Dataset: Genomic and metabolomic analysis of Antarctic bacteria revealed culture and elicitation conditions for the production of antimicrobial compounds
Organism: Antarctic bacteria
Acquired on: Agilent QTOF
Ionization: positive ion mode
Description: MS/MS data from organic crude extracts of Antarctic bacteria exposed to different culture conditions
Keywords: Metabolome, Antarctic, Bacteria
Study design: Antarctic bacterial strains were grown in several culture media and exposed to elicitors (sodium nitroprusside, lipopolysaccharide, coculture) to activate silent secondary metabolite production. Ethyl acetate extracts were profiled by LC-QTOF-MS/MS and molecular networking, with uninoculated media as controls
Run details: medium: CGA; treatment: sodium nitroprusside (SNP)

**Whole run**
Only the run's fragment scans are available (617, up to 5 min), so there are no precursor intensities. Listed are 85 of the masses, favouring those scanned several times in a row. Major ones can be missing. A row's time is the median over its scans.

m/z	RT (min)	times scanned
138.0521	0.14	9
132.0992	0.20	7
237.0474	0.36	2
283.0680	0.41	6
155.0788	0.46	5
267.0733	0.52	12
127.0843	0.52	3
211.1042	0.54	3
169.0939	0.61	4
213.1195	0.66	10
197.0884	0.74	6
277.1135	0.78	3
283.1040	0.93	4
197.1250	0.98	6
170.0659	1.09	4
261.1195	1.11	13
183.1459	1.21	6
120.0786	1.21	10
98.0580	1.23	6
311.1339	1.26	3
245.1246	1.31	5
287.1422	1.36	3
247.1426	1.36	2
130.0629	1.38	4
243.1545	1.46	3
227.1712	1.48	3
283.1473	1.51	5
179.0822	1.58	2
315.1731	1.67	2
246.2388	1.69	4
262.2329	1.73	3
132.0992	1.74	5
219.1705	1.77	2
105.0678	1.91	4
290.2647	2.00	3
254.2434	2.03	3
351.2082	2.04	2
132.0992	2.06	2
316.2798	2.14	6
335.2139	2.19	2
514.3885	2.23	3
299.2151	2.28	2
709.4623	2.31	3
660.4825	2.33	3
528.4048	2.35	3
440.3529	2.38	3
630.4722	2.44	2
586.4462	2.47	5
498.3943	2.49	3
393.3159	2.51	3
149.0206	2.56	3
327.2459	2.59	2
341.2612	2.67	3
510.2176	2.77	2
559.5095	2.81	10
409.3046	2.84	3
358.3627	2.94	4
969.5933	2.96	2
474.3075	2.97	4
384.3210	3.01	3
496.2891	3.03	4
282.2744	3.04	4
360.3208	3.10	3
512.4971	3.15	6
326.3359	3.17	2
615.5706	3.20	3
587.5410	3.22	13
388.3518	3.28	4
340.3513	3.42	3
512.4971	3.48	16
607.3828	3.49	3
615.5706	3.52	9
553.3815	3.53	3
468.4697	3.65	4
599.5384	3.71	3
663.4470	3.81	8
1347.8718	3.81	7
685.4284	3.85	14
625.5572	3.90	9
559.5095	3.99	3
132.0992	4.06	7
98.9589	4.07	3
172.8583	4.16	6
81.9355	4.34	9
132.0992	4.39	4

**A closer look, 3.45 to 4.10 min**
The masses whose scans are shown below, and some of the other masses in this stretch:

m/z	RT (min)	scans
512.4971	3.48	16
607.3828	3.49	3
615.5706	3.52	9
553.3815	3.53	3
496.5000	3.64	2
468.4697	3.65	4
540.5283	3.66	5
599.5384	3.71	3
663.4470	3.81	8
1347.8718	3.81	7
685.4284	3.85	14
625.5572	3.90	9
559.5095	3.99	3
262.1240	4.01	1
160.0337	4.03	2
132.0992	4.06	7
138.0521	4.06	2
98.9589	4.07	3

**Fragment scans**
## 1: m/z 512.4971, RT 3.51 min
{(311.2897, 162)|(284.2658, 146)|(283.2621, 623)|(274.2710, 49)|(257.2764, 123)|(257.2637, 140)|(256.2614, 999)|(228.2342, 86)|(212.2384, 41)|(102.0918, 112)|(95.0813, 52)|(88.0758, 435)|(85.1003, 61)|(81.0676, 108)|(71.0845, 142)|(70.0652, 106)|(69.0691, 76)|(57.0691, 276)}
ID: Best ion formula, uncertain: C32H66NO3+. A better scan would help confirm this. Estimated probability 0.62.
Assigned peaks: 57.0691: C4H9+ | 69.0691: C5H9+ | 70.0652: C4H8N+ | 71.0845: C5H11+ | 85.1003: C6H13+ | 88.0758: C4H10NO+ | 102.0918: C5H12NO+ | 212.2384: C14H30N+ | 256.2614: C16H34NO+ | 274.2710: C16H36NO2+ | 283.2621: C18H35O2+

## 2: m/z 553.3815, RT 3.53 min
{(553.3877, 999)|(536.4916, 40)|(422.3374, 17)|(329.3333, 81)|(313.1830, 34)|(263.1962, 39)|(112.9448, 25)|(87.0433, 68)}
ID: Best ion formula, uncertain: C33H54NaO5+. A better scan would help confirm this.

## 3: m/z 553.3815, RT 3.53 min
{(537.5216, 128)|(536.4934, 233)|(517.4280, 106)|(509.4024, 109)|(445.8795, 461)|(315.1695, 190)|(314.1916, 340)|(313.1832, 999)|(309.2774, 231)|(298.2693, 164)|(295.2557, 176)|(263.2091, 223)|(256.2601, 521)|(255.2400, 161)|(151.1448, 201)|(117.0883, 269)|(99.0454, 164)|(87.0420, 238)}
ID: Best ion formula, uncertain: C33H54NaO5+. A better scan would help confirm this. Some main peaks are unassigned, so the spectrum may be mixed.

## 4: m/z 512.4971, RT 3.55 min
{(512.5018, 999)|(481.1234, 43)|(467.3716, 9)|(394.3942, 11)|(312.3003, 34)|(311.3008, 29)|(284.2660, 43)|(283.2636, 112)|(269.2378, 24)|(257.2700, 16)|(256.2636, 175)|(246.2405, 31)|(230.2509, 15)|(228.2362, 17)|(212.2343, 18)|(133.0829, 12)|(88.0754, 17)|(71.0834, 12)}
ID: Best ion formula, uncertain: C32H66NO3+. A better scan would help confirm this. Estimated probability 0.69.
Assigned peaks: 88.0754: C4H10NO+ | 246.2405: C14H32NO2+ | 256.2636: C16H34NO+ | 283.2636: C18H35O2+ | 512.5018: precursor

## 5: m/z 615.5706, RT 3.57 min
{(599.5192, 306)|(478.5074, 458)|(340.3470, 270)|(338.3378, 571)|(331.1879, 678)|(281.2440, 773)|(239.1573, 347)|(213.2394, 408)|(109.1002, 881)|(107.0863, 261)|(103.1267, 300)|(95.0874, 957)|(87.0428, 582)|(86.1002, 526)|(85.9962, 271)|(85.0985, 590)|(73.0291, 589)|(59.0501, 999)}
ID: Fragments with one fitting formula: 107.0863 C8H11+, 87.0428 C4H7O2+, 73.0291 C3H5O2+, 59.0501 C3H7O+.

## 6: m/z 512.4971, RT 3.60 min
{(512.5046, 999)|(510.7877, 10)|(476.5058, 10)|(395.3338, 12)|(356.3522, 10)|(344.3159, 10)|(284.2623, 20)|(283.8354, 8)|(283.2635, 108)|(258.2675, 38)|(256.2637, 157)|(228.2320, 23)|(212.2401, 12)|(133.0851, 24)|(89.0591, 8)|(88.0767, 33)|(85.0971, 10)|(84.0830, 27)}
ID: Best ion formula, uncertain: C32H66NO3+. A better scan would help confirm this. Estimated probability 0.73.
Assigned peaks: 88.0767: C4H10NO+ | 228.2320: C14H30NO+ | 256.2637: C16H34NO+ | 283.2635: C18H35O2+ | 344.3159: C20H42NO3+ | 356.3522: C22H46NO2+ | 512.5046: precursor

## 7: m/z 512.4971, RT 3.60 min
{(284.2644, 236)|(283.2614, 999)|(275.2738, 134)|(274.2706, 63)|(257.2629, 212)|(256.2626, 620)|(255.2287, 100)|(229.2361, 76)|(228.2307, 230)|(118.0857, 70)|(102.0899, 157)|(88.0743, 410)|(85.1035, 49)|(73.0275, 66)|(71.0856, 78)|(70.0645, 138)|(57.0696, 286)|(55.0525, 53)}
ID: Best ion formula, uncertain: C32H66NO3+. A better scan would help confirm this. Estimated probability 0.63.
Assigned peaks: 55.0525: C4H7+ | 57.0696: C4H9+ | 70.0645: C4H8N+ | 71.0856: C5H11+ | 73.0275: C3H5O2+ | 88.0743: C4H10NO+ | 102.0899: C5H12NO+ | 118.0857: C5H12NO2+ | 228.2307: C14H30NO+ | 255.2287: C16H31O2+ | 256.2626: C16H34NO+ | 274.2706: C16H36NO2+ | 275.2738: C20H35+ | 283.2614: C18H35O2+

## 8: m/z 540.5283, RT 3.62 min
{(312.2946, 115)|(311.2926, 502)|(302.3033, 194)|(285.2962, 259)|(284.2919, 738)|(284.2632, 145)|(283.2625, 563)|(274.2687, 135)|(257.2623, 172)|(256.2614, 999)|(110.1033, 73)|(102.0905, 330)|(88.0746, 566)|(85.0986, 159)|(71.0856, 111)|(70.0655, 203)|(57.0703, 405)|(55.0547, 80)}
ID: Best ion formula, uncertain: C34H70NO3+. A better scan would help confirm this. Estimated probability 0.87.
Assigned peaks: 55.0547: C4H7+ | 57.0703: C4H9+ | 70.0655: C4H8N+ | 71.0856: C5H11+ | 88.0746: C4H10NO+ | 102.0905: C5H12NO+ | 256.2614: C16H34NO+ | 283.2625: C18H35O2+ | 284.2919: C18H38NO+ | 302.3033: C18H40NO2+ | 311.2926: C20H39O2+

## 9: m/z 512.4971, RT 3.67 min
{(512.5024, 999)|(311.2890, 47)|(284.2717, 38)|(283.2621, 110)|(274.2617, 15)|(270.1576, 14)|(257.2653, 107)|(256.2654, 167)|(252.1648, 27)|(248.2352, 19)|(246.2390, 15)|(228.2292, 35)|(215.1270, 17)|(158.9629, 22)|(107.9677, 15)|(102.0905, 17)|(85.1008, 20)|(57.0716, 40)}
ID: Best ion formula, uncertain: C32H66NO3+. A better scan would help confirm this.

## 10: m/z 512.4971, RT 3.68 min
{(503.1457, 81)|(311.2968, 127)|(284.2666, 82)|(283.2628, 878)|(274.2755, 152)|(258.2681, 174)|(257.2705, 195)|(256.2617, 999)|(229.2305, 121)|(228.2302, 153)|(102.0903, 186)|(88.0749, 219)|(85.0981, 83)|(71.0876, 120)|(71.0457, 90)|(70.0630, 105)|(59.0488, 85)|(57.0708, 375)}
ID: Best ion formula, uncertain: C32H66NO3+. A better scan would help confirm this. Estimated probability 0.74.
Assigned peaks: 57.0708: C4H9+ | 59.0488: C3H7O+ | 88.0749: C4H10NO+ | 102.0903: C5H12NO+ | 228.2302: C14H30NO+ | 256.2617: C16H34NO+ | 274.2755: C16H36NO2+ | 283.2628: C18H35O2+

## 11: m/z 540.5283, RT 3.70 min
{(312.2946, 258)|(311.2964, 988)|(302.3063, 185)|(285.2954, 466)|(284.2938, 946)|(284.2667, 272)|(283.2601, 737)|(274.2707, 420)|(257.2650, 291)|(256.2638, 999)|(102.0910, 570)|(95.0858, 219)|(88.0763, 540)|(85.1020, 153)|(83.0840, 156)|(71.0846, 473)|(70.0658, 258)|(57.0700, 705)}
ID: Best ion formula, uncertain: C34H70NO3+. A better scan would help confirm this. Estimated probability 0.89.
Assigned peaks: 57.0700: C4H9+ | 70.0658: C4H8N+ | 71.0846: C5H11+ | 83.0840: C6H11+ | 85.1020: C6H13+ | 88.0763: C4H10NO+ | 95.0858: C7H11+ | 102.0910: C5H12NO+ | 256.2638: C16H34NO+ | 274.2707: C16H36NO2+ | 283.2601: C18H35O2+ | 284.2938: C18H38NO+ | 302.3063: C18H40NO2+ | 311.2964: C20H39O2+

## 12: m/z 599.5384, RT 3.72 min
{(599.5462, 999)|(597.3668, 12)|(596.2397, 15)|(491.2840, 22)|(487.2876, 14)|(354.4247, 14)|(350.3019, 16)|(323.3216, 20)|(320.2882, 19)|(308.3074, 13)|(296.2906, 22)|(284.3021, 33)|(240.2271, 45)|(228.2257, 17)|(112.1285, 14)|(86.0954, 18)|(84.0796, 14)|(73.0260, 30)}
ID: Fragments with one fitting formula: 86.0954 C5H12N+, 84.0796 C5H10N+. Possible markers: 86.0954 (leucine or isoleucine immonium), 84.0796 (lysine or pipecolate immonium).

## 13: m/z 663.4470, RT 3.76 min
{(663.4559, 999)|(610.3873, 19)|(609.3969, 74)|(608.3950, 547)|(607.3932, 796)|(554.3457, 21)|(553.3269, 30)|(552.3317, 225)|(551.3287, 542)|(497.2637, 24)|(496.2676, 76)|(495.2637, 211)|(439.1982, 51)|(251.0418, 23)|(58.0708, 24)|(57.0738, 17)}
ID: Likely Tris(2,4-di-tert-butylphenyl)phosphate, CC(C)(C)c1ccc(OP(=O)(Oc2ccc(C(C)(C)C)cc2C(C)(C)C)Oc2ccc(C(C)(C)C)cc2C(C)(C)C)c(C(C)(C)C)c1 (C42H63O4P, [M+H]+). Estimated probability 0.88.
Assigned peaks: 439.1982: C26H32O4P+ | 495.2637: C30H40O4P+ | 551.3287: C34H48O4P+ | 607.3932: C38H56O4P+ loss of C4H8 | 663.4559: precursor
Possible structures for C42H63O4P [M+H]+ (probability): Tris(2,4-di-tert-butylphenyl)phosphate, CC(C)(C)c1ccc(OP(=O)(Oc2ccc(C(C)(C)C)cc2C(C)(C)C)Oc2ccc(C(C)(C)C)cc2C(C)(C)C)c(C(C)(C)C)c1 (0.88) | none of these (0.12)

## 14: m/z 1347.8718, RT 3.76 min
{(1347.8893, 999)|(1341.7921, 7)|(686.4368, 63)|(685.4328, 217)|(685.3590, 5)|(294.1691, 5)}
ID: Comes out with scan 13, and the two masses fit one molecule, C42H63O4P, as [M+H]+ there and [2M+Na]+ here. That would make the ion C84H126NaO8P2+.

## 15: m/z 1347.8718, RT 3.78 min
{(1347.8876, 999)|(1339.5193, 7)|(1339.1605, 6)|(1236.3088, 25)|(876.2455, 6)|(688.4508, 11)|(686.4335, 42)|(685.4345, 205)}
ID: Appears at about the same time as scan 13, and together they fit one molecule, C42H63O4P, as [M+H]+ there and [2M+Na]+ here. The ion is then C84H126NaO8P2+.

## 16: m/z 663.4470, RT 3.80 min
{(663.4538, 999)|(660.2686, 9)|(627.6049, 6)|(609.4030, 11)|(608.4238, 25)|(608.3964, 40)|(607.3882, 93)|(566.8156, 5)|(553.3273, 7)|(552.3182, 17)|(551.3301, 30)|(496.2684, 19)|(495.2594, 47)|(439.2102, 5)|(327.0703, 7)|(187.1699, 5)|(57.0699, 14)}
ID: Likely Tris(2,4-di-tert-butylphenyl)phosphate, CC(C)(C)c1ccc(OP(=O)(Oc2ccc(C(C)(C)C)cc2C(C)(C)C)Oc2ccc(C(C)(C)C)cc2C(C)(C)C)c(C(C)(C)C)c1 (C42H63O4P, [M+H]+). Estimated probability 0.85.
Assigned peaks: 57.0699: C4H9+ from *C(C)(C)C | 495.2594: C30H40O4P+ | 551.3301: C34H48O4P+ | 607.3882: C38H56O4P+ loss of C4H8 | 609.4030: C38H58O4P+ loss of C4H6 | 663.4538: precursor
Possible structures for C42H63O4P [M+H]+ (probability): Tris(2,4-di-tert-butylphenyl)phosphate, CC(C)(C)c1ccc(OP(=O)(Oc2ccc(C(C)(C)C)cc2C(C)(C)C)Oc2ccc(C(C)(C)C)cc2C(C)(C)C)c(C(C)(C)C)c1 (0.85) | none of these (0.15)

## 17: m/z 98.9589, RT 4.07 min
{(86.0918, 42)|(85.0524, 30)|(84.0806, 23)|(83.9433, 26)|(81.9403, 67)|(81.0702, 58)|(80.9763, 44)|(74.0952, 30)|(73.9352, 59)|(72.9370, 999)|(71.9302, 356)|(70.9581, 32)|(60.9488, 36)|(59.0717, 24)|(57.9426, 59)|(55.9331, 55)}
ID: Likely inorganic or metal-containing ion. Estimated probability 0.80.

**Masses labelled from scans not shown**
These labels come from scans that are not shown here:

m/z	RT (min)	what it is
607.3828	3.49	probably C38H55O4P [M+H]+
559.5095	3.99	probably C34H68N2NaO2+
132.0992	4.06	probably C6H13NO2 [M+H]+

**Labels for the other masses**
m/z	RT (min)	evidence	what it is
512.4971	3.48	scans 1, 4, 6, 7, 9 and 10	tentatively C32H66NO3+
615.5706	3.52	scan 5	unknown
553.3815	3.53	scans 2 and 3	tentatively C33H54NaO5+
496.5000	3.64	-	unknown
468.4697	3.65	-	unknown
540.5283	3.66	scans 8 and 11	tentatively C34H70NO3+
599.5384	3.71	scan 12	unknown
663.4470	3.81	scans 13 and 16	likely Tris(2,4-di-tert-butylphenyl)phosphate, C42H63O4P [M+H]+, usually a lab contaminant
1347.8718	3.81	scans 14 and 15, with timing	probably [2M+Na]+ of the molecule that gives 663.4470 (likely Tris(2,4-di-tert-butylphenyl)phosphate), usually a lab contaminant
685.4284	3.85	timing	probably [M+Na]+ of the molecule that gives 663.4470 (likely Tris(2,4-di-tert-butylphenyl)phosphate), usually a lab contaminant
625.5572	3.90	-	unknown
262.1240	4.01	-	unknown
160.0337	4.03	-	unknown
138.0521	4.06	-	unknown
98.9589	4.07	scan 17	probably an inorganic or metal-containing ion

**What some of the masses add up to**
- At 3.81 min, 3 masses probably come from one molecule, likely Tris(2,4-di-tert-butylphenyl)phosphate (C42H63O4P), usually a lab contaminant: 663.4470 [M+H]+, 685.4284 [M+Na]+ and 1347.8718 [2M+Na]+.